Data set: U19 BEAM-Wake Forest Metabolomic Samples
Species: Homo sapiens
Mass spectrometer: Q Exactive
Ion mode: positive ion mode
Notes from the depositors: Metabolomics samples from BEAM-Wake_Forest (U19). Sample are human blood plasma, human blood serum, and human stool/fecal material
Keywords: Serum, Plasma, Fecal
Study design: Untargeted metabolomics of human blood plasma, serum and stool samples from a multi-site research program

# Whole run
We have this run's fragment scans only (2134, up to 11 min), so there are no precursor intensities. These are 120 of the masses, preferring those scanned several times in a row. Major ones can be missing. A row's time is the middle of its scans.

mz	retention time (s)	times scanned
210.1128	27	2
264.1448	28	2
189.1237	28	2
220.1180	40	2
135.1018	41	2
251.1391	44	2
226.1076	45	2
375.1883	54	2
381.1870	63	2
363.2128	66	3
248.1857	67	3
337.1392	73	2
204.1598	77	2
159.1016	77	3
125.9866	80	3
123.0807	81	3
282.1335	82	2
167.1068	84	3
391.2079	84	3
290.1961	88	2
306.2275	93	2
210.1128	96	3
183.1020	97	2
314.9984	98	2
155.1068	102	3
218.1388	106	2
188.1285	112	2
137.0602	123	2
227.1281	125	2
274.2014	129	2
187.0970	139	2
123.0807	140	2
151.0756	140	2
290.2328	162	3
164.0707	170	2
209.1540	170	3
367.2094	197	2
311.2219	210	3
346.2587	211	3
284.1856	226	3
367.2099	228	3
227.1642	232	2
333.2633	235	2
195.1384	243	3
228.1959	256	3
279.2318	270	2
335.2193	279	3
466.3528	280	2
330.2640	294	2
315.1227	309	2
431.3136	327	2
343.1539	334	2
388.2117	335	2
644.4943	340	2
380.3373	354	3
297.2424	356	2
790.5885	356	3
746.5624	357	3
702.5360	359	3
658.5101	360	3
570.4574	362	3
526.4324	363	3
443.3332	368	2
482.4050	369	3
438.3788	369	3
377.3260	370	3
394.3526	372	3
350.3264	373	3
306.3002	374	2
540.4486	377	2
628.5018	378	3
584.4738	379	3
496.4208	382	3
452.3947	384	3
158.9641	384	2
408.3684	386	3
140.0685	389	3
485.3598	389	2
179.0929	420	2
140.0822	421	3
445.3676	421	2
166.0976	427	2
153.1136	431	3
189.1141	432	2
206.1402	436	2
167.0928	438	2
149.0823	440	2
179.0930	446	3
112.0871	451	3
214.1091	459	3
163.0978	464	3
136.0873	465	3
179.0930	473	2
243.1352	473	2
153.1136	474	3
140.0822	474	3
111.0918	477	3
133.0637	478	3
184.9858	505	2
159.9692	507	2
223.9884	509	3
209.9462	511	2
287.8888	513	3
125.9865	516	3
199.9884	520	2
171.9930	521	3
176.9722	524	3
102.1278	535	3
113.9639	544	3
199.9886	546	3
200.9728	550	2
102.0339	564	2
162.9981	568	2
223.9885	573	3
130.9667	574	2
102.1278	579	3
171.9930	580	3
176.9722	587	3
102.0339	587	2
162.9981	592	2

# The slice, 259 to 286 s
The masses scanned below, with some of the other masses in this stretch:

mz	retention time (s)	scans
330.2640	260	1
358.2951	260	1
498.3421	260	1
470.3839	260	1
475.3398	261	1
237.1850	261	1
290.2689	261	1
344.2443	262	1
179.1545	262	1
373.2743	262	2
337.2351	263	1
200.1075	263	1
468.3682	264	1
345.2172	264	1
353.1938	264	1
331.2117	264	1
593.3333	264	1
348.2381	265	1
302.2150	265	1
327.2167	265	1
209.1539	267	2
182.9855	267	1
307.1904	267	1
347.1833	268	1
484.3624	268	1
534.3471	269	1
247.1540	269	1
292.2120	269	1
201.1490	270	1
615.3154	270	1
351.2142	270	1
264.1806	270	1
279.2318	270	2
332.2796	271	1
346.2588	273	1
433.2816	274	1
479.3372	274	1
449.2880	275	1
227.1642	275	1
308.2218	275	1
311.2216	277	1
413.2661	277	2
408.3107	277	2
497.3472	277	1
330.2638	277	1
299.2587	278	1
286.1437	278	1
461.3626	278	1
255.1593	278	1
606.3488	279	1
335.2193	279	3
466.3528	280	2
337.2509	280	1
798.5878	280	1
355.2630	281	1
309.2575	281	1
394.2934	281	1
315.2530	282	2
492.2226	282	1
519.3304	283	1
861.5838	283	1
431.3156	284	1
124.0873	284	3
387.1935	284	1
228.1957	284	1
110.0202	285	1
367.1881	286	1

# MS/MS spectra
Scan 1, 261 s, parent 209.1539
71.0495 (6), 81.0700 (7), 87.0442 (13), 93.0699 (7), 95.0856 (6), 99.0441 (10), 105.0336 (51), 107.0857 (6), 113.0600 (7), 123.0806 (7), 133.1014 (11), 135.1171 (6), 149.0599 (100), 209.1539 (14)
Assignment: C13H21O2+; most likely C13H20O2 as [M+H]+. No structure assigned. Much of the strong signal is not assigned to this ion.

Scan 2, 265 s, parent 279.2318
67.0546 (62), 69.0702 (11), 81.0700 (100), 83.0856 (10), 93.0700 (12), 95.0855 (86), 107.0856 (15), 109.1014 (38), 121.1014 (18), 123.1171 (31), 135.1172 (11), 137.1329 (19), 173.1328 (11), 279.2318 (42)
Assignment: Composition C18H31O2+; not identified further. Likely class: Fatty Acyls.
Fragment ions:
- 67.0546 = C5H7+
- 69.0702 = C5H9+
- 81.0700 = C6H9+
- 83.0856 = C6H11+
- 93.0700 = C7H9+
- 95.0855 = C7H11+
- 107.0856 = C8H11+
- 109.1014 = C8H13+
- 121.1014 = C9H13+
- 123.1171 = C9H15+
- 135.1172 = C10H15+
- 137.1329 = C10H17+
- 279.2318 = precursor

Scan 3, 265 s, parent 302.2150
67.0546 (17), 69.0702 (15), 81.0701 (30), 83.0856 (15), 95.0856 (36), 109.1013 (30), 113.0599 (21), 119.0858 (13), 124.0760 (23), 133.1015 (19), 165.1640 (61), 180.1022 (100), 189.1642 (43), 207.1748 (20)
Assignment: Ion formula probably C16H32NO2S+. This scan alone may not settle the call.
Fragment ions:
- 67.0546 = C5H7+
- 69.0702 = C5H9+
- 81.0701 = C6H9+
- 83.0856 = C6H11+
- 95.0856 = C7H11+
- 109.1013 = C8H13+
- 113.0599 = C6H9O2+
- 119.0858 = C9H11+
- 124.0760 = C7H10NO+
- 133.1015 = C10H13+
- 165.1640 = C12H21+
- 189.1642 = C14H21+
- 207.1748 = C14H23O+

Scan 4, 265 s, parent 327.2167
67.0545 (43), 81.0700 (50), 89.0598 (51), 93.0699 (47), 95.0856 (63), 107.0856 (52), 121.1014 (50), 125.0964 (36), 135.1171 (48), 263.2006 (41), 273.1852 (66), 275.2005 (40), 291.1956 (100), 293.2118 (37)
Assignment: C18H31O5+; most likely C18H30O5 as [M+H]+. No structure assigned.
Fragment ions:
- 67.0545 = C5H7+
- 81.0700 = C6H9+
- 93.0699 = C7H9+
- 95.0856 = C7H11+
- 107.0856 = C8H11+
- 121.1014 = C9H13+
- 125.0964 = C8H13O+
- 135.1171 = C10H15+
- 263.2006 = C17H27O2+ (loss of CH2O2 + H2O)
- 273.1852 = C18H25O2+ (loss of 3 H2O)
- 291.1956 = C18H27O3+ (loss of 2 H2O)

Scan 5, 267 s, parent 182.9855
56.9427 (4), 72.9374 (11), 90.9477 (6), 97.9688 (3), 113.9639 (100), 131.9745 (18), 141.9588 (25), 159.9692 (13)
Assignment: Reads as inorganic or metal-containing ion.

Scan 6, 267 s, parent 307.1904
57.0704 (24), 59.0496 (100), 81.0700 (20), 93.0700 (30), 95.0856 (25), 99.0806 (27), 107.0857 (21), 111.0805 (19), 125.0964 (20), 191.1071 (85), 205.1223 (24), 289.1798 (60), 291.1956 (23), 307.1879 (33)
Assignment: Composition C18H27O4+; not identified further.
Fragment ions:
- 57.0704 = C4H9+
- 59.0496 = C3H7O+
- 81.0700 = C6H9+
- 93.0700 = C7H9+
- 95.0856 = C7H11+
- 99.0806 = C6H11O+
- 107.0857 = C8H11+
- 111.0805 = C7H11O+
- 125.0964 = C8H13O+
- 191.1071 = C12H15O2+
- 205.1223 = C13H17O2+
- 289.1798 = C18H25O3+ (loss of H2O)
- 307.1879 = precursor

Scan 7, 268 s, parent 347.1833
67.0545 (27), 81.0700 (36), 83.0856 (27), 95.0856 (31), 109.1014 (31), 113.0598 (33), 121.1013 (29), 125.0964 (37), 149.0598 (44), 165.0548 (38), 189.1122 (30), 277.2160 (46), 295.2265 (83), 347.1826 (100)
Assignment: Ion formula probably C18H28NaO5+. This ion alone may not settle the call.
Fragment ions:
- 67.0545 = C5H7+
- 81.0700 = C6H9+
- 83.0856 = C6H11+
- 95.0856 = C7H11+
- 109.1014 = C8H13+
- 113.0598 = C6H9O2+
- 121.1013 = C9H13+
- 125.0964 = C8H13O+
- 149.0598 = C9H9O2+
- 165.0548 = C9H9O3+
- 189.1122 = C9H17O4+
- 347.1826 = precursor

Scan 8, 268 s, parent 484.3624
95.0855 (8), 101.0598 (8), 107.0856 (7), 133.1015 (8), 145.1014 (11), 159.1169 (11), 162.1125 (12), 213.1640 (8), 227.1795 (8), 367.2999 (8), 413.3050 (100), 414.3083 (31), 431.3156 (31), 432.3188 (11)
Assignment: C27H50NO6+; most likely C27H46O6 as [M+NH4]+. No structure assigned. Likely class: Steroids and steroid derivatives.
Chance of each structure for C27H46O6 [M+NH4]+:
- CC(CCC(O)C(C)C(=O)O)C1CCC2C3C(O)CC4CC(O)CCC4(C)C3CC(O)C12C: 13%
- CC(CCCC(C)(O)C(=O)O)C1CCC2C3C(O)CC4CC(O)CCC4(C)C3CC(O)C12C: 11%
- CC(CCC(O)C(C)C(=O)O)C1C(O)CC2C3C(O)CC4CC(O)CCC4(C)C3CCC21C: 3%
- none of these: 73%
Fragment ions:
- 95.0855 = C7H11+
- 101.0598 = C5H9O2+
- 107.0856 = C8H11+
- 133.1015 = C10H13+
- 145.1014 = C11H13+
- 159.1169 = C12H15+
- 162.1125 = C7H16NO3+
- 213.1640 = C16H21+
- 227.1795 = C17H23+
- 367.2999 = C26H39O+
- 413.3050 = C27H41O3+
- 431.3156 = C27H43O4+ (loss of 2 H2O + NH3)

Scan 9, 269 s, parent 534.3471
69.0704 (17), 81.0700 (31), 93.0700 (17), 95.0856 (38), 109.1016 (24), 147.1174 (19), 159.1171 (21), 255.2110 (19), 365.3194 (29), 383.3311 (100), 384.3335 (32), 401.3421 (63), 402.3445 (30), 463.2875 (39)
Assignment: C27H52NO7S+; most likely C27H48O7S as [M+NH4]+. No structure assigned. Likely class: Steroids and steroid derivatives.
Fragment ions:
- 69.0704 = C5H9+
- 81.0700 = C6H9+
- 93.0700 = C7H9+
- 95.0856 = C7H11+
- 109.1016 = C8H13+
- 147.1174 = C11H15+
- 159.1171 = C12H15+
- 255.2110 = C19H27+
- 463.2875 = C27H43O4S+

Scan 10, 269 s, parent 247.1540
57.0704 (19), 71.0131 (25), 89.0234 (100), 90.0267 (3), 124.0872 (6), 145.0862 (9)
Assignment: Tentatively dibutyl (s)-malate, CCCCOC(=O)CC(O)C(=O)OCCCC (C12H22O5, [M+H]+). Likely class: Hydroxy acids and derivatives.
Chance of each structure for C12H22O5 [M+H]+:
- dibutyl (s)-malate, CCCCOC(=O)CC(O)C(=O)OCCCC: 67%
- none of these: 33%
Fragment ions:
- 57.0704 = C4H9+
- 71.0131 = C3H3O2+
- 89.0234 = C3H5O3+
- 145.0862 = C7H13O3+

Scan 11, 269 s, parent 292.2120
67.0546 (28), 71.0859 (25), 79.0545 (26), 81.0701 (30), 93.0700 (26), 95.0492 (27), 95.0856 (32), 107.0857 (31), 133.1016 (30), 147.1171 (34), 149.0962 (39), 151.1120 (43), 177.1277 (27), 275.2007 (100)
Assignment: By mass alone: 81.0701 C6H9+, 79.0545 C6H7+, 71.0859 C5H11+, 67.0546 C5H7+. Formula: undetermined. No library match.

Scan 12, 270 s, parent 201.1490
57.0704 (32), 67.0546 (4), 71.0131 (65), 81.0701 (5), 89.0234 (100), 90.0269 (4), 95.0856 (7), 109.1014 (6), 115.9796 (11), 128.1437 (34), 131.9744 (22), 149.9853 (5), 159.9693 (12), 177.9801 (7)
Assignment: C11H21O3+; most likely C11H20O3 as [M+H]+. No structure assigned.
Chance of each structure for C11H20O3 [M+H]+:
- octyl 3-oxopropanoate, CCCCCCCCOC(=O)CC=O: 16%
- none of these: 84%
Fragment ions:
- 57.0704 = C4H9+
- 67.0546 = C5H7+
- 71.0131 = C3H3O2+
- 81.0701 = C6H9+
- 89.0234 = C3H5O3+
- 95.0856 = C7H11+
- 109.1014 = C8H13+ (loss of C3H8O3)

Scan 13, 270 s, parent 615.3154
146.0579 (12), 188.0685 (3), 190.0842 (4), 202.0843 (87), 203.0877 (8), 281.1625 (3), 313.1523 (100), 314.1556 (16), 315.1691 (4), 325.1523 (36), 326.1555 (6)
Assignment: Likely Urobilinogen, CCC1=C(C)C(Cc2[nH]c(Cc3[nH]c(CC4NC(=O)C(C)=C4CC)c(C)c3CCC(=O)O)c(CCC(=O)O)c2C)NC1=O (C33H44N4O6, [M+Na]+). Likely class: Tetrapyrroles and derivatives.
Chance of each structure for C33H44N4O6 [M+Na]+:
- Urobilinogen, CCC1=C(C)C(Cc2[nH]c(Cc3[nH]c(CC4NC(=O)C(C)=C4CC)c(C)c3CCC(=O)O)c(CCC(=O)O)c2C)NC1=O: 73%
- CCC1=C(C)C(Cc2[nH]c(Cc3[nH]c(CC4NC(=O)C(CC)=C4C)c(C)c3CCC(=O)O)c(CCC(=O)O)c2C)NC1=O: 8%
- none of these: 19%
Fragment ions:
- 146.0579 = C7H9NNaO+
- 202.0843 = C10H13NNaO2+
- 315.1691 = C16H24N2NaO3+

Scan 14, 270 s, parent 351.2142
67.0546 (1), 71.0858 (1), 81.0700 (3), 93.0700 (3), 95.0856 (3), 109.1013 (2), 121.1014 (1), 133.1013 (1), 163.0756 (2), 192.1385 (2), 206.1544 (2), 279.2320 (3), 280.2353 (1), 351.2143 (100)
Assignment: C18H32NaO5+; most likely C18H32O5 as [M+Na]+. No structure assigned.
Fragment ions:
- 67.0546 = C5H7+
- 71.0858 = C5H11+
- 81.0700 = C6H9+
- 93.0700 = C7H9+
- 95.0856 = C7H11+
- 109.1013 = C8H13+
- 121.1014 = C9H13+
- 133.1013 = C10H13+
- 163.0756 = C10H11O2+
- 351.2143 = precursor

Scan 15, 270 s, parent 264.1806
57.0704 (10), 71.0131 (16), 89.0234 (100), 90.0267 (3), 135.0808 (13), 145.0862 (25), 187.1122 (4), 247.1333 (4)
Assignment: Elutes with scan 10, and the two masses fit one molecule, C12H22O5, as [M+H]+ there and [M+NH4]+ here. Likely dibutyl (s)-malate, CCCCOC(=O)CC(O)C(=O)OCCCC (C12H22O5, [M+NH4]+).
Chance of each structure for C12H22O5 [M+NH4]+:
- dibutyl (s)-malate, CCCCOC(=O)CC(O)C(=O)OCCCC: 71%
- none of these: 29%
Fragment ions:
- 57.0704 = C4H9+ from *CCCC
- 71.0131 = C3H3O2+
- 89.0234 = C3H5O3+
- 135.0808 = C9H11O+
- 145.0862 = C7H13O3+

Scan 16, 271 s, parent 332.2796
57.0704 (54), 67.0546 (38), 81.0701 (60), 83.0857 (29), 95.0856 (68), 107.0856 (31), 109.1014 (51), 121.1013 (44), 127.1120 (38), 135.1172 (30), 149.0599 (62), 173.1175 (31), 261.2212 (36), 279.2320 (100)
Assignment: C18H38NO4+; most likely C18H34O4 as [M+NH4]+. No structure assigned.
Fragment ions:
- 57.0704 = C4H9+
- 67.0546 = C5H7+
- 81.0701 = C6H9+
- 83.0857 = C6H11+
- 95.0856 = C7H11+
- 107.0856 = C8H11+
- 109.1014 = C8H13+
- 121.1013 = C9H13+
- 127.1120 = C8H15O+
- 135.1172 = C10H15+
- 173.1175 = C9H17O3+
- 261.2212 = C18H29O+
- 279.2320 = C18H31O2+ (loss of 2 H2O + NH3)

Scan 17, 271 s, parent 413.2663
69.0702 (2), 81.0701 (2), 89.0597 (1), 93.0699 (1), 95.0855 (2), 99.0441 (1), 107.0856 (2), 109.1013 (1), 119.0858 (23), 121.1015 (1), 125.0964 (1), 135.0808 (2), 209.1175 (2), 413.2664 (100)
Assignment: Ion formula probably C24H38NaO4+.
Fragment ions:
- 69.0702 = C5H9+
- 81.0701 = C6H9+
- 93.0699 = C7H9+
- 95.0855 = C7H11+
- 99.0441 = C5H7O2+
- 107.0856 = C8H11+
- 109.1013 = C8H13+
- 119.0858 = C9H11+
- 121.1015 = C9H13+
- 125.0964 = C8H13O+
- 135.0808 = C9H11O+
- 209.1175 = C12H17O3+
- 413.2664 = precursor

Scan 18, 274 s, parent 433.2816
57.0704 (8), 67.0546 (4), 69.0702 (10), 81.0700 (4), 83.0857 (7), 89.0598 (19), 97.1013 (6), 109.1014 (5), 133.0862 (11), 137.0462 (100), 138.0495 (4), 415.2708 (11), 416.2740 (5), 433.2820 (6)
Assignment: Ion formula probably C23H37N4O4+.
Fragment ions:
- 57.0704 = C4H9+
- 67.0546 = C5H7+
- 69.0702 = C5H9+
- 81.0700 = C6H9+
- 83.0857 = C6H11+
- 97.1013 = C7H13+
- 109.1014 = C8H13+
- 137.0462 = C5H5N4O+
- 415.2708 = C23H35N4O3+ (loss of H2O)
- 433.2820 = precursor

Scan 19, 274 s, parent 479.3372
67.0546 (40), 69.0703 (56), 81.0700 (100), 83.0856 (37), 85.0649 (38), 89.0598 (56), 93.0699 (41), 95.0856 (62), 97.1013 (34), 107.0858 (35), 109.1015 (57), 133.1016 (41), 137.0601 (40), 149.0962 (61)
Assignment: C28H47O6+; most likely C28H46O6 as [M+H]+. No structure assigned.
Fragment ions:
- 67.0546 = C5H7+
- 69.0703 = C5H9+
- 81.0700 = C6H9+
- 83.0856 = C6H11+
- 85.0649 = C5H9O+
- 93.0699 = C7H9+
- 95.0856 = C7H11+
- 97.1013 = C7H13+
- 107.0858 = C8H11+
- 109.1015 = C8H13+
- 133.1016 = C10H13+
- 137.0601 = C8H9O2+
- 149.0962 = C10H13O+

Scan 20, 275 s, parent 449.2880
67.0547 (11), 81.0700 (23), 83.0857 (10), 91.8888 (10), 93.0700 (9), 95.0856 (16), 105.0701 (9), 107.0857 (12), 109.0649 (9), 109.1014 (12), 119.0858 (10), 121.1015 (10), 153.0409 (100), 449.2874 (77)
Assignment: By mass alone: 121.1015 C9H13+, 119.0858 C9H11+, 109.1014 C8H13+, 109.0649 C7H9O+, 107.0857 C8H11+, 105.0701 C8H9+, 95.0856 C7H11+, 93.0700 C7H9+, 83.0857 C6H11+, 81.0700 C6H9+, 67.0547 C5H7+. Formula: undetermined. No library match.

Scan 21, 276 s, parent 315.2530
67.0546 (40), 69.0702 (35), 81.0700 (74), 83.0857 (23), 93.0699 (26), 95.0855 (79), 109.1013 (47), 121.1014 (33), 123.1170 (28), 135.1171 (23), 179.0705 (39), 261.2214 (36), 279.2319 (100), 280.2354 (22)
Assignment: C18H35O4+; most likely C18H34O4 as [M+H]+. No structure assigned.
Chance of each structure for C18H34O4 [M+H]+:
- 18-hydroxy-(9,10)-epoxy-octadecanoate, O=C(O)CCCCCCCC1OC1CCCCCCCCO: 10%
- none of these: 90%
Fragment ions:
- 67.0546 = C5H7+
- 69.0702 = C5H9+
- 81.0700 = C6H9+
- 83.0857 = C6H11+
- 93.0699 = C7H9+
- 95.0855 = C7H11+
- 109.1013 = C8H13+
- 121.1014 = C9H13+
- 123.1170 = C9H15+
- 135.1171 = C10H15+
- 261.2214 = C18H29O+ (loss of 3 H2O)
- 279.2319 = C18H31O2+ (loss of 2 H2O)

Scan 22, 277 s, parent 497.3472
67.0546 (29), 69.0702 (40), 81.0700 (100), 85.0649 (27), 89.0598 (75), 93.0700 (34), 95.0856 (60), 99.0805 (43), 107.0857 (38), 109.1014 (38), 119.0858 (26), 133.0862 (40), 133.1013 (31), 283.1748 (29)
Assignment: Ion formula probably C28H49O7+. This ion alone may not settle the call.
Fragment ions:
- 67.0546 = C5H7+
- 69.0702 = C5H9+
- 81.0700 = C6H9+
- 85.0649 = C5H9O+
- 93.0700 = C7H9+
- 95.0856 = C7H11+
- 99.0805 = C6H11O+
- 107.0857 = C8H11+
- 109.1014 = C8H13+
- 119.0858 = C9H11+
- 133.1013 = C10H13+
- 283.1748 = C12H27O7+

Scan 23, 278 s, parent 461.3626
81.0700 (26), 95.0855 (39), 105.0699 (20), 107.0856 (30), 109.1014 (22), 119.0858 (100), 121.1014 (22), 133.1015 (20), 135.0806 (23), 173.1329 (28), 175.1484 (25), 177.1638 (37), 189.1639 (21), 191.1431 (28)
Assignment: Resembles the [M+H-H2O]+ spectrum of Panaxatriol (CC1(C)CCCC(C)(C2CCC3(C)C2C(O)CC2C4(C)CCC(O)C(C)(C)C4C(O)CC23C)O1, m/z 459.3833); the precursor differs by +O -CH2. That gives C29H49O4+. The link is tentative.
Fragment ions:
- 81.0700 = C6H9+
- 95.0855 = C7H11+
- 105.0699 = C8H9+
- 107.0856 = C8H11+
- 109.1014 = C8H13+
- 119.0858 = C9H11+
- 121.1014 = C9H13+
- 133.1015 = C10H13+
- 135.0806 = C9H11O+
- 173.1329 = C13H17+
- 175.1484 = C13H19+
- 177.1638 = C13H21+
- 189.1639 = C14H21+
- 191.1431 = C13H19O+

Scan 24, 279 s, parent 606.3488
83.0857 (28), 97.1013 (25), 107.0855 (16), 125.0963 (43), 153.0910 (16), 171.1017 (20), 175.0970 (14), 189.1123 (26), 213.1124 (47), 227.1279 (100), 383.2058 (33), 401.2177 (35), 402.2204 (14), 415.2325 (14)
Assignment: Ion formula probably C29H52NO12+.
Fragment ions:
- 83.0857 = C6H11+
- 97.1013 = C7H13+
- 107.0855 = C8H11+
- 125.0963 = C8H13O+
- 153.0910 = C9H13O2+
- 171.1017 = C9H15O3+
- 175.0970 = C8H15O4+
- 189.1123 = C9H17O4+
- 213.1124 = C11H17O4+
- 227.1279 = C12H19O4+
- 383.2058 = C20H31O7+
- 401.2177 = C20H33O8+
- 415.2325 = C21H35O8+

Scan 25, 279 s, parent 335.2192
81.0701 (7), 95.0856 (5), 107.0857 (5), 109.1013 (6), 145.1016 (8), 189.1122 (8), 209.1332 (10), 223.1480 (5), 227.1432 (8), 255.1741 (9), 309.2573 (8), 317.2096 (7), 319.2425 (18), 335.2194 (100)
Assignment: Ion formula probably C18H32NaO4+. This scan alone may not settle the call.
Fragment ions:
- 81.0701 = C6H9+
- 95.0856 = C7H11+
- 107.0857 = C8H11+
- 109.1013 = C8H13+
- 145.1016 = C11H13+
- 189.1122 = C9H17O4+
- 317.2096 = C18H30NaO3+ (loss of H2O)
- 335.2194 = precursor

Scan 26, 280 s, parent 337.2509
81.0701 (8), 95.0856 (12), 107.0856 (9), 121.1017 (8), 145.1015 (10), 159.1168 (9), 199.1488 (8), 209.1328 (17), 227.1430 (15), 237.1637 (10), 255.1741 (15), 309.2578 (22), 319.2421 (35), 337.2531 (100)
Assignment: Composition C24H33O+; not identified further.
Fragment ions:
- 81.0701 = C6H9+
- 95.0856 = C7H11+
- 107.0856 = C8H11+
- 121.1017 = C9H13+
- 145.1015 = C11H13+
- 159.1168 = C12H15+
- 199.1488 = C15H19+
- 209.1328 = C16H17+
- 227.1430 = C16H19O+
- 237.1637 = C18H21+
- 255.1741 = C18H23O+ (loss of C6H10)
- 309.2578 = C23H33+ (loss of CO)
- 319.2421 = C24H31+ (loss of H2O)
- 337.2531 = precursor

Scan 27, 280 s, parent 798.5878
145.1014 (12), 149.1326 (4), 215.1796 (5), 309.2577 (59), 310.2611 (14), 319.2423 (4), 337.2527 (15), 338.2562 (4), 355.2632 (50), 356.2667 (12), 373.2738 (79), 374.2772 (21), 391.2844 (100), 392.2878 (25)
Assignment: Likely 12-Ketolithocholic acid, CC(CCC(=O)O)C1CCC2C3CCC4CC(O)CCC4(C)C3CC(=O)C12C or a close isomer (C24H38O4, [2M+NH4]+). Likely class: Steroids and steroid derivatives. This ion alone may not settle the call.
Fragment ions:
- 145.1014 = C11H13+
- 149.1326 = C11H17+
- 215.1796 = C16H23+
- 309.2577 = C23H33+
- 337.2527 = C24H33O+
- 355.2632 = C24H35O2+
- 373.2738 = C24H37O3+
- 391.2844 = C24H39O4+

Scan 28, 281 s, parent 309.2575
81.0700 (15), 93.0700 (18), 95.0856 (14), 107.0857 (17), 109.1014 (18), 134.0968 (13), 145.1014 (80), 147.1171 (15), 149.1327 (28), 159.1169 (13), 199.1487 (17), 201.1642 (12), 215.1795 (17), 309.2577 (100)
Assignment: Composition C23H33+; not identified further. Possibly formed in the source.
Fragment ions:
- 81.0700 = C6H9+
- 93.0700 = C7H9+
- 95.0856 = C7H11+
- 107.0857 = C8H11+
- 109.1014 = C8H13+
- 145.1014 = C11H13+
- 147.1171 = C11H15+
- 149.1327 = C11H17+
- 159.1169 = C12H15+
- 199.1487 = C15H19+
- 201.1642 = C15H21+
- 215.1795 = C16H23+ (loss of C7H10)
- 309.2577 = precursor

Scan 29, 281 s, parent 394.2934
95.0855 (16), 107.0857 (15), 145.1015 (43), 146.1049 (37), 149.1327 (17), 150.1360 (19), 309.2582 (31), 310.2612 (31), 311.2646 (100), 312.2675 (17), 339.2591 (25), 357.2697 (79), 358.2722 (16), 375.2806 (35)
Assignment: Ion formula probably C23H40NO4+. This scan alone may not settle the call.

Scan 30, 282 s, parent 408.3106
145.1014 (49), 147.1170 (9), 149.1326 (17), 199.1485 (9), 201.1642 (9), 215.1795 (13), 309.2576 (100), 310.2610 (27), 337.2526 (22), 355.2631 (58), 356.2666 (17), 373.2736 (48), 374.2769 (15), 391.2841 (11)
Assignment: Comes out with scan 27, and the two masses fit one molecule, C24H38O4, as [2M+NH4]+ there and [M+NH4]+ here. Formula C24H38O4, ion [M+NH4]+. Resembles 12-Ketolithocholic acid (CC(CCC(=O)O)C1CCC2C3CCC4CC(O)CCC4(C)C3CC(=O)C12C) but not peak for peak; possibly an isomer. Compound class: Lipids and lipid-like molecules / Steroids and steroid derivatives.
Fragment ions:
- 145.1014 = C11H13+
- 147.1170 = C11H15+
- 149.1326 = C11H17+
- 199.1485 = C15H19+
- 201.1642 = C15H21+
- 215.1795 = C16H23+
- 309.2576 = C23H33+
- 337.2526 = C24H33O+
- 355.2631 = C24H35O2+ (loss of 2 H2O + NH3)
- 373.2736 = C24H37O3+ (loss of H2O + NH3)
- 391.2841 = C24H39O4+ (loss of NH3)

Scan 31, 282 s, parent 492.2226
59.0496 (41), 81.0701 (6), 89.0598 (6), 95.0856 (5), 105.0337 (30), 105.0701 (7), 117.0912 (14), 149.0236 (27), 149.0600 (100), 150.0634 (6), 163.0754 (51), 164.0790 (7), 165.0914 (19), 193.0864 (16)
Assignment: C25H34NO9+; most likely C25H30O9 as [M+NH4]+. No structure assigned. Likely class: Benzene and substituted derivatives.
Fragment ions:
- 59.0496 = C3H7O+
- 81.0701 = C6H9+
- 89.0598 = C4H9O2+
- 95.0856 = C7H11+
- 105.0337 = C7H5O+
- 105.0701 = C8H9+
- 117.0912 = C6H13O2+
- 149.0236 = C8H5O3+
- 149.0600 = C9H9O2+
- 163.0754 = C10H11O2+
- 165.0914 = C10H13O2+
- 193.0864 = C11H13O3+

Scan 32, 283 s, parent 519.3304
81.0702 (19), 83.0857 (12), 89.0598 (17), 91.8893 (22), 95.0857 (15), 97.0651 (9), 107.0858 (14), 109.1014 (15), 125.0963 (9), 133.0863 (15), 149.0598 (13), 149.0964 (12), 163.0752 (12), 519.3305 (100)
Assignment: Ion formula probably C30H47O7+. This scan alone may not settle the call.
Fragment ions:
- 81.0702 = C6H9+
- 83.0857 = C6H11+
- 95.0857 = C7H11+
- 97.0651 = C6H9O+
- 107.0858 = C8H11+
- 109.1014 = C8H13+
- 125.0963 = C8H13O+
- 149.0598 = C9H9O2+
- 149.0964 = C10H13O+
- 163.0752 = C10H11O2+
- 519.3305 = precursor

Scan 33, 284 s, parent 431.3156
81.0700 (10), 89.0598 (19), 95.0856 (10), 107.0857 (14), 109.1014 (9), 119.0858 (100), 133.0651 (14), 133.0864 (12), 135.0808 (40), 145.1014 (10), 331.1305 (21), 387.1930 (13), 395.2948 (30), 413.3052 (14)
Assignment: C27H43O4+; most likely C27H42O4 as [M+H]+. No structure assigned.
Chance of each structure for C27H42O4 [M+H]+:
- 23S,25-dihydroxy-24-oxocholecalciferol, C=C1CCC(O)CC1=CC=C1CCCC2(C)C1CCC2C(C)CC(O)C(=O)C(C)(C)O: 8%
- dihydroxy-24-oxocalciol, C=C1C(=CC=C2CCCC3(C)C2CCC3C(C)CCC(=O)C(C)(C)O)CC(O)CC1O: 6%
- 25-Hydroxyvitamin D3-26,23-lactol, C=C1CCC(O)CC1=CC=C1CCCC2(C)C1CCC2C(C)CC1CC(C)(O)C(O)O1: 4%
- 1,25-Dihydroxy-23-oxo-vitamin D3, C=C1C(=CC=C2CCCC3(C)C2CCC3C(C)CC(=O)CC(C)(C)O)CC(O)CC1O: 3%
- none of these: 79%
Fragment ions:
- 81.0700 = C6H9+
- 95.0856 = C7H11+
- 107.0857 = C8H11+
- 109.1014 = C8H13+
- 119.0858 = C9H11+
- 133.0651 = C9H9O+
- 135.0808 = C9H11O+
- 145.1014 = C11H13+
- 395.2948 = C27H39O2+ (loss of 2 H2O)
- 413.3052 = C27H41O3+ (loss of H2O)

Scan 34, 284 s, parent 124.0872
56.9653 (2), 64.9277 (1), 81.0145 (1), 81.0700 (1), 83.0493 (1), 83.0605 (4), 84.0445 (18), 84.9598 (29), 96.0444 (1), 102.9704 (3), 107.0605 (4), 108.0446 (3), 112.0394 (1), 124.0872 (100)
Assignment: Ion formula probably C6H10N3+. This spectrum alone may not be enough to confirm it.

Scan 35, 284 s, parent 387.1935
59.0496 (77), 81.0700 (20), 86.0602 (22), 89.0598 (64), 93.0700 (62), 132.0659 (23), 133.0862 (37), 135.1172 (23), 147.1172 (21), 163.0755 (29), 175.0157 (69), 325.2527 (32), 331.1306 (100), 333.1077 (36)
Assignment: Neutral losses: C4H8 to 331.1306. By mass alone: 147.1172 C11H15+, 135.1172 C10H15+, 133.0862 C6H13O3+, 132.0659 C5H10NO3+, 93.0700 C7H9+, 89.0598 C4H9O2+, 86.0602 C4H8NO+, 81.0700 C6H9+, 59.0496 C3H7O+. Formula: undetermined. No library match.

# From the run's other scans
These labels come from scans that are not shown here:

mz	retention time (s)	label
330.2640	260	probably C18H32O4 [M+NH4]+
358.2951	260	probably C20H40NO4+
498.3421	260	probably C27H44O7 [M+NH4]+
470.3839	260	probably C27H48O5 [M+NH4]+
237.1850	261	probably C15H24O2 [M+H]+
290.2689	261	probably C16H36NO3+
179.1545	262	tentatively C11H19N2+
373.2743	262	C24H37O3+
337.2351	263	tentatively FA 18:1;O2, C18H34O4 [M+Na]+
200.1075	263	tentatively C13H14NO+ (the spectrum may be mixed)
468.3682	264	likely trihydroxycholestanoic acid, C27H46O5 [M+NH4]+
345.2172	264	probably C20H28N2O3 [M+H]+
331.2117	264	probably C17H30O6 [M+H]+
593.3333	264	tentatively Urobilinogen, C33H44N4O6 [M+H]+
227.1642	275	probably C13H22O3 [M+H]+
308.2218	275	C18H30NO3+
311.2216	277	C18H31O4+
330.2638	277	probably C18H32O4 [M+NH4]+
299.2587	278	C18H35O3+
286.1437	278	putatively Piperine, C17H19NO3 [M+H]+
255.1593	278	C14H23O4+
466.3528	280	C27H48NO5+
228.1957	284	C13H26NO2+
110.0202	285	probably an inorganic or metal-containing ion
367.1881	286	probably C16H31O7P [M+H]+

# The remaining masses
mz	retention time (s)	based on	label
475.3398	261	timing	probably [M+Na]+ of the molecule that gives 470.3839 (C27H48O5)
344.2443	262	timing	probably [M+NH4]+ of the molecule that gives 327.2167 (C18H30O5)
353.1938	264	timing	probably [M+Na]+ of the molecule that gives 331.2117 (C17H30O6)
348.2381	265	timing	probably [M+NH4]+ of the molecule that gives 331.2117 (C17H30O6)
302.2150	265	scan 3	tentatively C16H32NO2S+
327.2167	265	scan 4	probably C18H30O5 [M+H]+
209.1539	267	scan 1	probably C13H20O2 [M+H]+ (the spectrum may be mixed)
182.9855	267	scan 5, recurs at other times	probably an inorganic or metal-containing ion (perhaps background, or a peak's tail)
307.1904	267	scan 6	C18H27O4+
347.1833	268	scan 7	tentatively C18H28NaO5+
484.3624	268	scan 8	probably C27H46O6 [M+NH4]+
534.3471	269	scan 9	probably C27H48O7S [M+NH4]+
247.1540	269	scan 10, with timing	probably [M+H]+ of the molecule that gives 264.1806 (likely dibutyl (s)-malate), usually a lab contaminant
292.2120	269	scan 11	unassigned
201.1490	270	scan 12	probably C11H20O3 [M+H]+
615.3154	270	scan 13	likely Urobilinogen, C33H44N4O6 [M+Na]+
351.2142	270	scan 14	probably C18H32O5 [M+Na]+
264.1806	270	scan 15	likely dibutyl (s)-malate, C12H22O5 [M+NH4]+, usually a lab contaminant
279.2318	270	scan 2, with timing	probably [M+H-2H2O]+ of the molecule that gives 332.2796 (C18H34O4)
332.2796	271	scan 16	probably C18H34O4 [M+NH4]+
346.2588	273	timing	probably [M+NH4]+ of the molecule that gives 351.2142 (C18H32O5)
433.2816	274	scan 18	tentatively C23H37N4O4+
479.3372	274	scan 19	probably C28H46O6 [M+H]+
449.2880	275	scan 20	unassigned
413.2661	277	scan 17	tentatively C24H38NaO4+
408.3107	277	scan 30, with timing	probably [M+NH4]+ of the molecule that gives 798.5878 (likely 12-Ketolithocholic acid or an isomer)
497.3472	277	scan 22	tentatively C28H49O7+
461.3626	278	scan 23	C29H49O4+
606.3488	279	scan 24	tentatively C29H52NO12+
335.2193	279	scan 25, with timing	probably [M+Na]+ of the molecule that gives 330.2638 (C18H32O4)
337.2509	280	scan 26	C24H33O+
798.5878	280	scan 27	likely 12-Ketolithocholic acid or an isomer, C24H38O4 [2M+NH4]+
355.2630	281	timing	probably [M+H-2H2O]+ of the molecule that gives 798.5878 (likely 12-Ketolithocholic acid or an isomer)
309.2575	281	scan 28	probably C23H33+
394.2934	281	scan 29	tentatively C23H40NO4+
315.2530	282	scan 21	probably C18H34O4 [M+H]+
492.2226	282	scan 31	probably C25H30O9 [M+NH4]+
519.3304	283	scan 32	tentatively C30H47O7+
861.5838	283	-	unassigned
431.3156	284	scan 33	probably C27H42O4 [M+H]+
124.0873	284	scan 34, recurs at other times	tentatively C6H10N3+ (perhaps background, or a peak's tail)
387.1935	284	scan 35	unassigned

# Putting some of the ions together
- At 260 s, 2 masses probably come from one molecule, C27H48O5: 470.3839 [M+NH4]+ and 475.3398 [M+Na]+.
- At 264 s, 3 masses probably come from one molecule, C17H30O6: 331.2117 [M+H]+, 353.1938 [M+Na]+ and 348.2381 [M+NH4]+.
- At 265 s, 2 masses probably come from one molecule, C18H30O5: 327.2167 [M+H]+ and 344.2443 [M+NH4]+.
- At 270 s, 2 masses probably come from one molecule, C18H32O5: 351.2142 [M+Na]+ and 346.2588 [M+NH4]+.
- At 270 s, 2 masses probably come from one molecule, likely dibutyl (s)-malate (C12H22O5), usually a lab contaminant: 264.1806 [M+NH4]+ and 247.1540 [M+H]+.
- At 271 s, 2 masses probably come from one molecule, C18H34O4: 332.2796 [M+NH4]+ and 279.2318 [M+H-2H2O]+.
- At 277 s, 2 masses probably come from one molecule, C18H32O4: 330.2638 [M+NH4]+ and 335.2193 [M+Na]+.
- At 280 s, 3 masses probably come from one molecule, likely 12-Ketolithocholic acid or an isomer (C24H38O4): 798.5878 [2M+NH4]+, 408.3107 [M+NH4]+ and 355.2630 [M+H-2H2O]+.